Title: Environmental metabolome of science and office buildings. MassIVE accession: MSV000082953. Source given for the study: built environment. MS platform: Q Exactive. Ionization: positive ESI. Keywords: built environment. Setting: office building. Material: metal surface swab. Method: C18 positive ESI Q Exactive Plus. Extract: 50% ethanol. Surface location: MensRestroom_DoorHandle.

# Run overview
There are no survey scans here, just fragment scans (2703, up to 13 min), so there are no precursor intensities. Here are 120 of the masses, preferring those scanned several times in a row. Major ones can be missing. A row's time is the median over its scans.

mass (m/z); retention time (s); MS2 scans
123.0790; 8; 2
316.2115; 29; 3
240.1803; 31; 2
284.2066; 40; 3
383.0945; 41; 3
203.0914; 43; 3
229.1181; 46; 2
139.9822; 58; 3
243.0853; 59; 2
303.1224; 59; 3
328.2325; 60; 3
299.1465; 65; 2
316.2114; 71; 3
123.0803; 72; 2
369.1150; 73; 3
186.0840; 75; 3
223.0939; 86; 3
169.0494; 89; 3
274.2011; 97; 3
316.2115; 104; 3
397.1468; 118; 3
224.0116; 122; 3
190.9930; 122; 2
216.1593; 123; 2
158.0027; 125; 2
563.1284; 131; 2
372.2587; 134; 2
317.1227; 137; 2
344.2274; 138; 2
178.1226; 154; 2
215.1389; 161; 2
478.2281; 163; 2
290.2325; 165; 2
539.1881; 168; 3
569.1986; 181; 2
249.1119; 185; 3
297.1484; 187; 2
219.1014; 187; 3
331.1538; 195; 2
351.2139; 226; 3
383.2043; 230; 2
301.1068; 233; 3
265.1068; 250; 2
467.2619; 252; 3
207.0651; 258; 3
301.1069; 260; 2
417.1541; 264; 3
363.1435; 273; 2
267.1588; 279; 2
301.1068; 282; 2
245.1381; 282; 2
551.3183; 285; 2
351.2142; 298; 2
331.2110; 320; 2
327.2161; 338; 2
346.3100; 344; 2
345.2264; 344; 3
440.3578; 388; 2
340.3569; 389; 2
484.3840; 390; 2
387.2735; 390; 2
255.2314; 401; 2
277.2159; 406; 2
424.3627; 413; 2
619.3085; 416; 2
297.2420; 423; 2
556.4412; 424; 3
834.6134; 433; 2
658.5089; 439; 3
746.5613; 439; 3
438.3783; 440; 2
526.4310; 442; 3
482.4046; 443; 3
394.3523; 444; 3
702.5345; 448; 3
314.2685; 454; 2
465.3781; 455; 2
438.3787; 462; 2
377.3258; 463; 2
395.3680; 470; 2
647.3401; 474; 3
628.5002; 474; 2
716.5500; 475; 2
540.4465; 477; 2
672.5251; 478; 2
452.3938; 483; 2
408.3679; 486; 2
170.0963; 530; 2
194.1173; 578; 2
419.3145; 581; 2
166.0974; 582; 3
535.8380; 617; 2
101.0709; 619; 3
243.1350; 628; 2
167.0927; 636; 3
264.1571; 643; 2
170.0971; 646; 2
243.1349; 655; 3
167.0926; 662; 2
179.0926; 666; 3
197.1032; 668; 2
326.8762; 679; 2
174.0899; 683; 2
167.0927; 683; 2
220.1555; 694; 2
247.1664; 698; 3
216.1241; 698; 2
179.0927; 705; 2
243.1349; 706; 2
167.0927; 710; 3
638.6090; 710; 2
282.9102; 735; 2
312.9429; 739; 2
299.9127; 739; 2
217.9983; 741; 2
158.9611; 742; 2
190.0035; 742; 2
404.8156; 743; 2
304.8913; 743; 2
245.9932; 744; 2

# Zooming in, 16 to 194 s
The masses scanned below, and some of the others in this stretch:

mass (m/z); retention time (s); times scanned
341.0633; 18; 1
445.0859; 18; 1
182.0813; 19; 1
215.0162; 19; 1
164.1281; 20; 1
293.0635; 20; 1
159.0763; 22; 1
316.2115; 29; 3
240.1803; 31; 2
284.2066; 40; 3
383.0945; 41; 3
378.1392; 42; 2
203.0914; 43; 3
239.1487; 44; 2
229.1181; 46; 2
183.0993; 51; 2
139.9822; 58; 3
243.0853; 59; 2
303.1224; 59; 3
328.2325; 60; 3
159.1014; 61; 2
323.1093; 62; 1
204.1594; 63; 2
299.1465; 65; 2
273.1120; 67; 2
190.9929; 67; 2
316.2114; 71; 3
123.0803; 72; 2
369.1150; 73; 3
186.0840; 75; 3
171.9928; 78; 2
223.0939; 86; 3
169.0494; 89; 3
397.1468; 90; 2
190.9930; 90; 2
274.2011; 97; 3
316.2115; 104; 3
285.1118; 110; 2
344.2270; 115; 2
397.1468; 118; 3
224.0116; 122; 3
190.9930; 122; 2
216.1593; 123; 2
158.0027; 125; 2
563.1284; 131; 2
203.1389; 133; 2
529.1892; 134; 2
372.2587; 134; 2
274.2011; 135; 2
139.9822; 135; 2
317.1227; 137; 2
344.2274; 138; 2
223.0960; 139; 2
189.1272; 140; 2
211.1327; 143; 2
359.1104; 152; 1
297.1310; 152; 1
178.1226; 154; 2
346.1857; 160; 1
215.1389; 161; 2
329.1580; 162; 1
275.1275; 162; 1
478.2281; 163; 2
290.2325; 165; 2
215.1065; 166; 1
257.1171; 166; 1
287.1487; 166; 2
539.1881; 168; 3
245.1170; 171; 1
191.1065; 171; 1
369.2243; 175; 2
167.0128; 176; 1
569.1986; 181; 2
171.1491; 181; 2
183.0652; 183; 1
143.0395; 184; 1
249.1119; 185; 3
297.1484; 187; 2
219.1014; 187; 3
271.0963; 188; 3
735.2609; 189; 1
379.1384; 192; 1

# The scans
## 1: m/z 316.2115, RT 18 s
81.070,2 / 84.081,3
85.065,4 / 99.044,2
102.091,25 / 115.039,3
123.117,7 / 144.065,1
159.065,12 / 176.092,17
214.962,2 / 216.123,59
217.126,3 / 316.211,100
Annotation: Tentatively COC(=O)CCC(=O)OCCN1C(C)(C)CC(O)CC1(C)C (C16H29NO5, [M+H]+). Estimated probability 0.65.
Assigned peaks: 316.211 precursor; 216.123 C10H18NO4+; 176.092 C7H14NO4+; 159.065 C7H11O4+; 123.117 C9H15+; 115.039 C5H7O3+; 102.091 C5H12NO+; 85.065 C5H9O+; 84.081 C5H10N+
Chance of each structure for C16H29NO5 [M+H]+: COC(=O)CCC(=O)OCCN1C(C)(C)CC(O)CC1(C)C 65%; C=C(CC(=O)OC)OOCCN1C(C)(C)CC(O)CC1(C)C 6%; COC(=O)CCC(=O)OCCN1C(C)(C)CCC(O)C1(C)C 3%; none of these 26%

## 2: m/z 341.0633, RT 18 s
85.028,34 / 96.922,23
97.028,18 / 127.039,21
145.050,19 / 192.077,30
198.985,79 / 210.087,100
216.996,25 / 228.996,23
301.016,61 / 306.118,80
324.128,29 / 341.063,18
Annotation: Low-mass fragments fit 145.050 C6H9O4+, 127.039 C6H7O3+, 97.028 C5H5O2+, 85.028 C4H5O2+. No formula scored well. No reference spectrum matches.

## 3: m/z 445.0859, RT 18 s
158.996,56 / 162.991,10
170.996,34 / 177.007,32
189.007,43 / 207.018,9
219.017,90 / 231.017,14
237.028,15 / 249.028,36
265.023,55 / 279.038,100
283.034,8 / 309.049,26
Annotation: Losses from the precursor: C6H12O6 to 265.023. No formula scored well. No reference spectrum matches.

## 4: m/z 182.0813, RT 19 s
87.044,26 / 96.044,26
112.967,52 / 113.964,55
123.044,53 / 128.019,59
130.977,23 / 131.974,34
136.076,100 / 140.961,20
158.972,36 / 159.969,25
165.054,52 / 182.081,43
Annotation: Likely Tyrosine, NC(Cc1ccc(O)cc1)C(=O)O (C9H11NO3, [M+H]+). Some main peaks are unassigned, so the spectrum may be mixed.

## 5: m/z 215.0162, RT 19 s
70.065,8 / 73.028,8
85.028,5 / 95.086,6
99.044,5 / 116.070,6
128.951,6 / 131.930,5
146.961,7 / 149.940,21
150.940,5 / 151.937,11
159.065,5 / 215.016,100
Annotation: Low-mass fragments fit 85.028 C4H5O2+, 73.028 C3H5O2+. No formula scored well. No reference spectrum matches.

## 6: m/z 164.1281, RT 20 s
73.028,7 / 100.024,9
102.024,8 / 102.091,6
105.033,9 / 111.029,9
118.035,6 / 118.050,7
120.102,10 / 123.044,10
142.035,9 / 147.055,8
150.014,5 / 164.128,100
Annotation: Best ion formula, uncertain: C7H18NO3+. A better scan would help confirm this.

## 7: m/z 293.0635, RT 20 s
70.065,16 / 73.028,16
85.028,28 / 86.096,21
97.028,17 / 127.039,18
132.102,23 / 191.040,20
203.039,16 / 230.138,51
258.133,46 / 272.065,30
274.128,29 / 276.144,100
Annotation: Low-mass fragments fit 132.102 C6H14NO2+, 127.039 C6H7O3+, 97.028 C5H5O2+, 86.096 C5H12N+, 85.028 C4H5O2+, 73.028 C3H5O2+, 70.065 C4H8N+. Possible markers: 86.096 (leucine or isoleucine immonium), 70.065 (proline immonium). No formula scored well. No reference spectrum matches.

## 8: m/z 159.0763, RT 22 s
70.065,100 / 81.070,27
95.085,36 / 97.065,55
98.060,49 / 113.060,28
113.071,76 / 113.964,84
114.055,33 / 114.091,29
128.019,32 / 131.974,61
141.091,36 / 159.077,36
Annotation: Ion C6H11N2O3+, likely [M+H]+ of C6H10N2O3; structure open.

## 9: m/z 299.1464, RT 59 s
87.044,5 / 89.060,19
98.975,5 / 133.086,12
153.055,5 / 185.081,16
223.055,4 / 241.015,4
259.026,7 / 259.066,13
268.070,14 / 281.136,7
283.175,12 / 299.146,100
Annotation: Ion C13H24NaO6+, likely [M+Na]+ of C13H24O6; structure open.

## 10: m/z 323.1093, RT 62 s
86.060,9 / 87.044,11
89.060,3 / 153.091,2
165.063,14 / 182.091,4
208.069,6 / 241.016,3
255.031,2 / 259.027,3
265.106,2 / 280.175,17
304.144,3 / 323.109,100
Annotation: Losses from the precursor: C2H8NO4P to 182.091. Low-mass fragments fit 153.091 C9H13O2+, 89.060 C4H9O2+, 87.044 C4H7O2+, 86.060 C4H8NO+. Possible markers: 89.060 (polyethylene glycol unit). No formula scored well. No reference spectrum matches.

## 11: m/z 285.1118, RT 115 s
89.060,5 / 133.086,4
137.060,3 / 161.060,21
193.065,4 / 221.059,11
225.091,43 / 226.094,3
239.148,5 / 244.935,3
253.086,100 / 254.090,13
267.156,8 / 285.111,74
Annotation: [M+H-H2O]+ of C17H18O5; a weak lead is guaiacyl chalcone, COc1cc(C=CC(O)c2ccc(O)c(OC)c2)ccc1O or something close to it. Estimated probability 0.51.
Assigned peaks: 285.111 precursor; 253.086 C16H13O3+; 225.091 C15H13O2+; 221.059 C15H9O2+; 161.060 C10H9O2+
Chance of each structure: guaiacyl chalcone, COc1cc(C=CC(O)c2ccc(O)c(OC)c2)ccc1O as [M+H-H2O]+ 43%; COc1cc(C=C=Cc2ccc(O)c(OC)c2)ccc1O as [M+H]+ 4%; none of these 53%

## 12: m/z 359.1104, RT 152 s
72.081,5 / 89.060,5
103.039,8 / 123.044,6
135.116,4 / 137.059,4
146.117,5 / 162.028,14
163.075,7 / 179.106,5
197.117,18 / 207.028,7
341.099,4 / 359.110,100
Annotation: Losses from the precursor: H2O to 341.099. Low-mass fragments fit 146.117 C7H16NO2+, 135.116 C10H15+, 123.044 C7H7O2+, 103.039 C4H7O3+, 89.060 C4H9O2+, 72.081 C4H10N+. Possible markers: 89.060 (polyethylene glycol unit). No formula scored well. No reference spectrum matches.

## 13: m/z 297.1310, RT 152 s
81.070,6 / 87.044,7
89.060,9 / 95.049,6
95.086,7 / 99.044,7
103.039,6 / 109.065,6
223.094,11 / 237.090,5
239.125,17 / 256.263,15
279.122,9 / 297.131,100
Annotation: Composition C13H22NaO6+; not identified further. This ion alone may not settle the call. Estimated probability 0.94.
Assigned peaks: 297.131 precursor; 239.125 C11H20NaO4+; 223.094 C10H16NaO4+; 109.065 C7H9O+; 103.039 C4H7O3+; 99.044 C5H7O2+; 95.086 C7H11+; 95.049 C6H7O+; 89.060 C4H9O2+; 87.044 C4H7O2+; 81.070 C6H9+

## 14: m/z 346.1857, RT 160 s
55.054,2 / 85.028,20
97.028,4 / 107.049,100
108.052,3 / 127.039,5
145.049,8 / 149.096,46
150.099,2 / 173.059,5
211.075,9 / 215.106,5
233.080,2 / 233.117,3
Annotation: [M+NH4]+ of C16H24O7; a weak lead is Rhododendrin, CC(CCc1ccc(O)cc1)OC1OC(CO)C(O)C(O)C1O or something close to it. Estimated probability 0.70. Likely class: Fatty Acyls.
Assigned peaks: 215.106 C14H15O2+; 173.059 C11H9O2+; 149.096 C10H13O+; 145.049 C6H9O4+; 127.039 C6H7O3+; 107.049 C7H7O+; 85.028 C4H5O2+

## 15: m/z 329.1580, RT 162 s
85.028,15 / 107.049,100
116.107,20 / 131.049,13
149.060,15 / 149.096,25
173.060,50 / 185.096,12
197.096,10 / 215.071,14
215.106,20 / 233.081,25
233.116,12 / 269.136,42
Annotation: Comes out with scan 14, and the two masses fit one molecule, C16H24O7, as [M+NH4]+ there and [M+H]+ here. The ion is then C16H25O7+.
Assigned peaks: 233.116 C14H17O3+; 233.081 C13H13O4+; 215.106 C14H15O2+; 215.071 C13H11O3+; 197.096 C14H13O+; 185.096 C13H13O+; 173.060 C11H9O2+; 149.096 C10H13O+; 149.060 C9H9O2+; 131.049 C9H7O+; 107.049 C7H7O+; 85.028 C4H5O2+
Chance of each structure for C16H24O7 [M+H]+: Rhododendrin, CC(CCc1ccc(O)cc1)OC1OC(CO)C(O)C(O)C1O 47%; CC(O)CCc1ccc(OC2OC(CO)C(O)C(O)C2O)cc1 10%; none of these 43%

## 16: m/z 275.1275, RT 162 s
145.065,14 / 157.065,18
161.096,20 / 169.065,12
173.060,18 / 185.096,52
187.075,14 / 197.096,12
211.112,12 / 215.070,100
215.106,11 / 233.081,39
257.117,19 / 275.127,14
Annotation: Composition C16H19O4+; not identified further. Estimated probability 0.99.
Assigned peaks: 275.127 precursor; 257.117 C16H17O3+; 233.081 C13H13O4+; 215.106 C14H15O2+; 215.070 C13H11O3+; 211.112 C15H15O+; 197.096 C14H13O+; 187.075 C12H11O2+; 185.096 C13H13O+; 173.060 C11H9O2+; 169.065 C12H9O+; 161.096 C11H13O+; 157.065 C11H9O+; 145.065 C10H9O+

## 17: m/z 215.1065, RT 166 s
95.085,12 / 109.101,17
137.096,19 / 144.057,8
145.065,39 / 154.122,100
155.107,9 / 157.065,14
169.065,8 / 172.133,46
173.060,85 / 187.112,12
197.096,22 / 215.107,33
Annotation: Composition C14H15O2+; not identified further. Estimated probability 0.99.
Assigned peaks: 215.107 precursor; 197.096 C14H13O+; 187.112 C13H15O+; 173.060 C11H9O2+; 169.065 C12H9O+; 157.065 C11H9O+; 145.065 C10H9O+; 95.085 C7H11+

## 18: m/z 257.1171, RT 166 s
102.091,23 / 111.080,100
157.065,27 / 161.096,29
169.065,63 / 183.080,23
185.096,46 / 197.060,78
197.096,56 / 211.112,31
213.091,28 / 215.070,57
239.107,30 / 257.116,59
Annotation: Composition C16H17O3+; not identified further. Estimated probability 1.00.
Assigned peaks: 257.116 precursor; 239.107 C16H15O2+; 215.070 C13H11O3+; 213.091 C14H13O2+; 211.112 C15H15O+; 197.096 C14H13O+; 197.060 C13H9O2+; 185.096 C13H13O+; 183.080 C13H11O+; 169.065 C12H9O+; 161.096 C11H13O+; 157.065 C11H9O+; 111.080 C7H11O+

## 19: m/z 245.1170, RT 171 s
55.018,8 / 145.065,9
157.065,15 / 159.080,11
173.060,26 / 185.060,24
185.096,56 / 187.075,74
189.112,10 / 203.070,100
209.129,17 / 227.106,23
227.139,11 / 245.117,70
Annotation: Composition C15H17O3+; not identified further. Estimated probability 1.00.
Assigned peaks: 245.117 precursor; 227.106 C15H15O2+; 203.070 C12H11O3+; 187.075 C12H11O2+; 185.096 C13H13O+; 185.060 C12H9O2+; 173.060 C11H9O2+; 159.080 C11H11O+; 157.065 C11H9O+; 145.065 C10H9O+; 55.018 C3H3O+

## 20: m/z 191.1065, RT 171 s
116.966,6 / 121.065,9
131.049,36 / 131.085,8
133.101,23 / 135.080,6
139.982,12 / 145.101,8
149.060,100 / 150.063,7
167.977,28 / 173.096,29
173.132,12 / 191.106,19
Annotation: Composition C12H15O2+; not identified further. Estimated probability 1.00.
Assigned peaks: 191.106 precursor; 173.096 C12H13O+; 149.060 C9H9O2+; 145.101 C11H13+; 135.080 C9H11O+; 133.101 C10H13+; 131.085 C10H11+; 131.049 C9H7O+; 121.065 C8H9O+

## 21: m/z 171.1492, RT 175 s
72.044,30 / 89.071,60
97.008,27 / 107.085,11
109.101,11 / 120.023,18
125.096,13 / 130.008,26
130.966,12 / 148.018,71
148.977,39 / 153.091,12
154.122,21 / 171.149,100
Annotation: Composition C9H19N2O+; not identified further. A better scan would help confirm this.

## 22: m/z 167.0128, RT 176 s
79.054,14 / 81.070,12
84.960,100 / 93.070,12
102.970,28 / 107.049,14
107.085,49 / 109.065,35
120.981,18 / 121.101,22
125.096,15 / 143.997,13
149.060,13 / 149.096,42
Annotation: Likely calcium adduct ion: CaC5H7N2O2+. Estimated probability 0.54.

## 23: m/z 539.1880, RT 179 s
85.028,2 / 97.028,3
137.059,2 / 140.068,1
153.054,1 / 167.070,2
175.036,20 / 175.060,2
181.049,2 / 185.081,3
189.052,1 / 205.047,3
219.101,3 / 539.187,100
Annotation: Ion C27H32NaO10+, likely [M+Na]+ of C27H32O10; structure open. Estimated probability 0.74.
Assigned peaks: 539.187 precursor; 219.101 C13H15O3+; 205.047 C9H10NaO4+; 189.052 C9H10NaO3+; 185.081 C9H13O4+; 181.049 C9H9O4+; 175.060 C7H11O5+; 175.036 C8H8NaO3+; 167.070 C9H11O3+; 137.059 C8H9O2+; 97.028 C5H5O2+; 85.028 C4H5O2+

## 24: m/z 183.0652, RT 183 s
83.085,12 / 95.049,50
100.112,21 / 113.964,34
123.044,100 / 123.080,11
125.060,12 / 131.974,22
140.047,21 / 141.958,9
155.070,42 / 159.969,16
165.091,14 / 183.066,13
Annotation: [M+H]+ of C9H10O4; a weak lead is Syringaldehyde, COc1cc(C=O)cc(OC)c1O or something close to it. Estimated probability 0.55. Likely class: Phenols.
Assigned peaks: 183.066 precursor; 155.070 C8H11O3+; 140.047 C7H8O3+•; 125.060 C7H9O2+; 123.044 C7H7O2+; 95.049 C6H7O+; 83.085 C6H11+
Chance of each structure for C9H10O4 [M+H]+: Syringaldehyde, COc1cc(C=O)cc(OC)c1O 19%; none of these 81%

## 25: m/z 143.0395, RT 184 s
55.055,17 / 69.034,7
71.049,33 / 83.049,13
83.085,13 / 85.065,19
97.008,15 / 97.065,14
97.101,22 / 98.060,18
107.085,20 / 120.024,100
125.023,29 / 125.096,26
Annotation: Low-mass fragments fit 98.060 C5H8NO+, 97.065 C6H9O+, 83.049 C5H7O+, 71.049 C4H7O+, 69.034 C4H5O+. No formula scored well. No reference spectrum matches.

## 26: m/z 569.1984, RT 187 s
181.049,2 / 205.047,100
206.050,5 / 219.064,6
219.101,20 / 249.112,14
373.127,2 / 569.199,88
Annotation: Ion C28H34NaO11+, likely [M+Na]+ of C28H34O11; structure open. Estimated probability 0.99.
Assigned peaks: 569.199 precursor; 249.112 C14H17O4+; 219.101 C13H15O3+; 205.047 C9H10NaO4+

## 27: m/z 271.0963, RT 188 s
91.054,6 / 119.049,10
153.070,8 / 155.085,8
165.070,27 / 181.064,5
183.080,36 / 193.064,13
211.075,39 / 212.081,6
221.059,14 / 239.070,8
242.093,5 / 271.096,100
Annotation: [M+H]+ of C16H14O4; a weak lead is COc1cc(C=Cc2ccc(O)c(C=O)c2)ccc1O or something close to it. Estimated probability 0.51. Likely class: Stilbenes.
Assigned peaks: 271.096 precursor; 242.093 C15H14O3+•; 239.070 C15H11O3+; 221.059 C15H9O2+; 211.075 C14H11O2+; 193.064 C14H9O+; 183.080 C13H11O+; 181.064 C13H9O+; 165.070 C13H9+; 155.085 C12H11+; 153.070 C12H9+; 119.049 C8H7O+; 91.054 C7H7+
Chance of each structure for C16H14O4 [M+H]+: COc1cc(C=Cc2ccc(O)c(C=O)c2)ccc1O 12%; COc1cc(C=Cc2ccc(O)cc2)cc(C=O)c1O (in silico) 5%; none of these 83%

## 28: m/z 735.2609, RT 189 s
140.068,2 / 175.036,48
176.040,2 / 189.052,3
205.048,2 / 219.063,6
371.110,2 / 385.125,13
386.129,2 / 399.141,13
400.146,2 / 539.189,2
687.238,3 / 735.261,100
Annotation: Best ion formula, uncertain: C37H44NaO14+. Estimated probability 0.66.
Assigned peaks: 735.261 precursor; 399.141 C20H24NaO7+; 385.125 C19H22NaO7+; 219.063 C10H12NaO4+; 189.052 C9H10NaO3+; 175.036 C8H8NaO3+
Chance of each structure for C37H44O14 [M+Na]+: COc1cc(C(O)C(CO)Oc2ccc(C(O)C(CO)Oc3ccc(C(O)C(CO)c4ccc(O)c(OC)c4)cc3OC)cc2OC)ccc1O 13%; none of these 87%

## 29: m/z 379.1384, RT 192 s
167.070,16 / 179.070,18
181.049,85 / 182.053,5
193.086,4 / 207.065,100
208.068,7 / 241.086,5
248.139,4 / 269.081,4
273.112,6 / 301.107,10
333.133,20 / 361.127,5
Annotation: Composition C19H23O8+; not identified further. Estimated probability 1.00.
Assigned peaks: 361.127 C19H21O7+; 333.133 C18H21O6+; 301.107 C17H17O5+; 273.112 C16H17O4+; 269.081 C16H13O4+; 241.086 C15H13O3+; 207.065 C11H11O4+; 181.049 C9H9O4+; 179.070 C10H11O3+; 167.070 C9H11O3+

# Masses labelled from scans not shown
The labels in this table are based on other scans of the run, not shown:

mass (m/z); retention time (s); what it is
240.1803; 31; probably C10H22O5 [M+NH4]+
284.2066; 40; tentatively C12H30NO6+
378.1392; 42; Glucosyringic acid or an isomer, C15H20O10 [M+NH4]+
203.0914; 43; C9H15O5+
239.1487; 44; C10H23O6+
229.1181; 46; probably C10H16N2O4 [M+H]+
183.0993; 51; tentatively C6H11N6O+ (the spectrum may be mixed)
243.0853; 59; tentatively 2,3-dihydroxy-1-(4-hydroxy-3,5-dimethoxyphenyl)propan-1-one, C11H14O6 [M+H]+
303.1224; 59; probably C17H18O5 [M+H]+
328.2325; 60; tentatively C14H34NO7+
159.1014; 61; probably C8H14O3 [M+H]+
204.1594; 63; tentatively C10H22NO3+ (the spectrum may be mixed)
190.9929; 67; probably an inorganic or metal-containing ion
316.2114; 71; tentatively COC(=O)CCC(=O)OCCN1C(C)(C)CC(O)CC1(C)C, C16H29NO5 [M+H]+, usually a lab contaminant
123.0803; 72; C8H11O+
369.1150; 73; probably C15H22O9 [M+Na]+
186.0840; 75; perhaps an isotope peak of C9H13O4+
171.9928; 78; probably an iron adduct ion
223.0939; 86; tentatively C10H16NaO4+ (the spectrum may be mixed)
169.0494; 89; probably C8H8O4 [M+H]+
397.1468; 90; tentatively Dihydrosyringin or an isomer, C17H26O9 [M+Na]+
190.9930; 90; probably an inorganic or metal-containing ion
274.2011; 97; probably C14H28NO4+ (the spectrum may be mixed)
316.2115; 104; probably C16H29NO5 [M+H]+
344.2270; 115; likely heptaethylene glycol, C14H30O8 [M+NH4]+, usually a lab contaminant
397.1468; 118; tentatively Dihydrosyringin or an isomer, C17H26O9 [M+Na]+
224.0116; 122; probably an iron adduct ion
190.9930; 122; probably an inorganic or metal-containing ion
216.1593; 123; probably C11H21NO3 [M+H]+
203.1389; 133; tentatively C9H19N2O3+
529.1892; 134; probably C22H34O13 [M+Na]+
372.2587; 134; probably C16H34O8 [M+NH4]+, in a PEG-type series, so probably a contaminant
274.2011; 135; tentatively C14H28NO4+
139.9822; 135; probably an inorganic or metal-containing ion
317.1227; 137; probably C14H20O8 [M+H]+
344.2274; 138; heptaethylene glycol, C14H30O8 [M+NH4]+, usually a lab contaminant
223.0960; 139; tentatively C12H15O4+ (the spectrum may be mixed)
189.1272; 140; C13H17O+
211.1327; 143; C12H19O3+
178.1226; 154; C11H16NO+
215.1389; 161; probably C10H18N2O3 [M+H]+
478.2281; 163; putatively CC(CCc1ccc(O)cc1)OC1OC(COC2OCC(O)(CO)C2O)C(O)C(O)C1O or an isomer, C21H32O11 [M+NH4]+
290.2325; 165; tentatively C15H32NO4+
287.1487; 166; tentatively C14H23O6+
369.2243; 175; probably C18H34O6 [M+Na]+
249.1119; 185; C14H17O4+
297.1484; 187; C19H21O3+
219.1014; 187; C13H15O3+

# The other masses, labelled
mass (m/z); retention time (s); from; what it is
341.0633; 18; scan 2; unassigned
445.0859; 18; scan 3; unassigned
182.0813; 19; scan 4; likely Tyrosine, C9H11NO3 [M+H]+ (the spectrum may be mixed)
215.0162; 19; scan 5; unassigned
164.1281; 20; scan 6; tentatively C7H18NO3+
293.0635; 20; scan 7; unassigned
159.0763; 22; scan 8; probably C6H10N2O3 [M+H]+
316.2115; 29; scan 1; tentatively COC(=O)CCC(=O)OCCN1C(C)(C)CC(O)CC1(C)C, C16H29NO5 [M+H]+, usually a lab contaminant
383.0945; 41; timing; probably [M+Na]+ of the molecule that gives 378.1392 (Glucosyringic acid or an isomer)
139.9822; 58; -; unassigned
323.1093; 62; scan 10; unassigned
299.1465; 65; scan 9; probably C13H24O6 [M+Na]+
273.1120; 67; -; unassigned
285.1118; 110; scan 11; tentatively guaiacyl chalcone or an isomer, C17H18O5 [M+H-H2O]+
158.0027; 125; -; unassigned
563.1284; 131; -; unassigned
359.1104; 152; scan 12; unassigned
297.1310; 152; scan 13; probably C13H22NaO6+
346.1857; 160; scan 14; tentatively Rhododendrin or an isomer, C16H24O7 [M+NH4]+
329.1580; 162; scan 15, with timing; probably [M+H]+ of the molecule that gives 346.1857 (tentatively Rhododendrin or an isomer)
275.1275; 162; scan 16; C16H19O4+
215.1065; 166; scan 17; C14H15O2+
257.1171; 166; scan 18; C16H17O3+
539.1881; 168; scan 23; probably C27H32O10 [M+Na]+
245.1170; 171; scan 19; C15H17O3+
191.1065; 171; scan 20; C12H15O2+
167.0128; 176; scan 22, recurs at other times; probably a calcium adduct ion (perhaps background, or a peak's tail)
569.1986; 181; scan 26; probably C28H34O11 [M+Na]+
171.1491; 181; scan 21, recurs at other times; probably C9H19N2O+ (perhaps background, or a peak's tail)
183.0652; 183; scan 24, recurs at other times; tentatively Syringaldehyde or an isomer, C9H10O4 [M+H]+ (perhaps background, or a peak's tail)
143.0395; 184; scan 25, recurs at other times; unassigned (perhaps background, or a peak's tail)
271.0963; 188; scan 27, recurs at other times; tentatively COc1cc(C=Cc2ccc(O)c(C=O)c2)ccc1O or an isomer, C16H14O4 [M+H]+ (perhaps background, or a peak's tail)
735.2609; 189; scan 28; tentatively C37H44NaO14+
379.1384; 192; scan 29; C19H23O8+

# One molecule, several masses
- At 42 s, 2 masses probably come from one molecule, Glucosyringic acid or an isomer (C15H20O10): 378.1392 [M+NH4]+ and 383.0945 [M+Na]+.
- At 160 s, 2 masses probably come from one molecule, tentatively Rhododendrin or an isomer (C16H24O7): 346.1857 [M+NH4]+ and 329.1580 [M+H]+.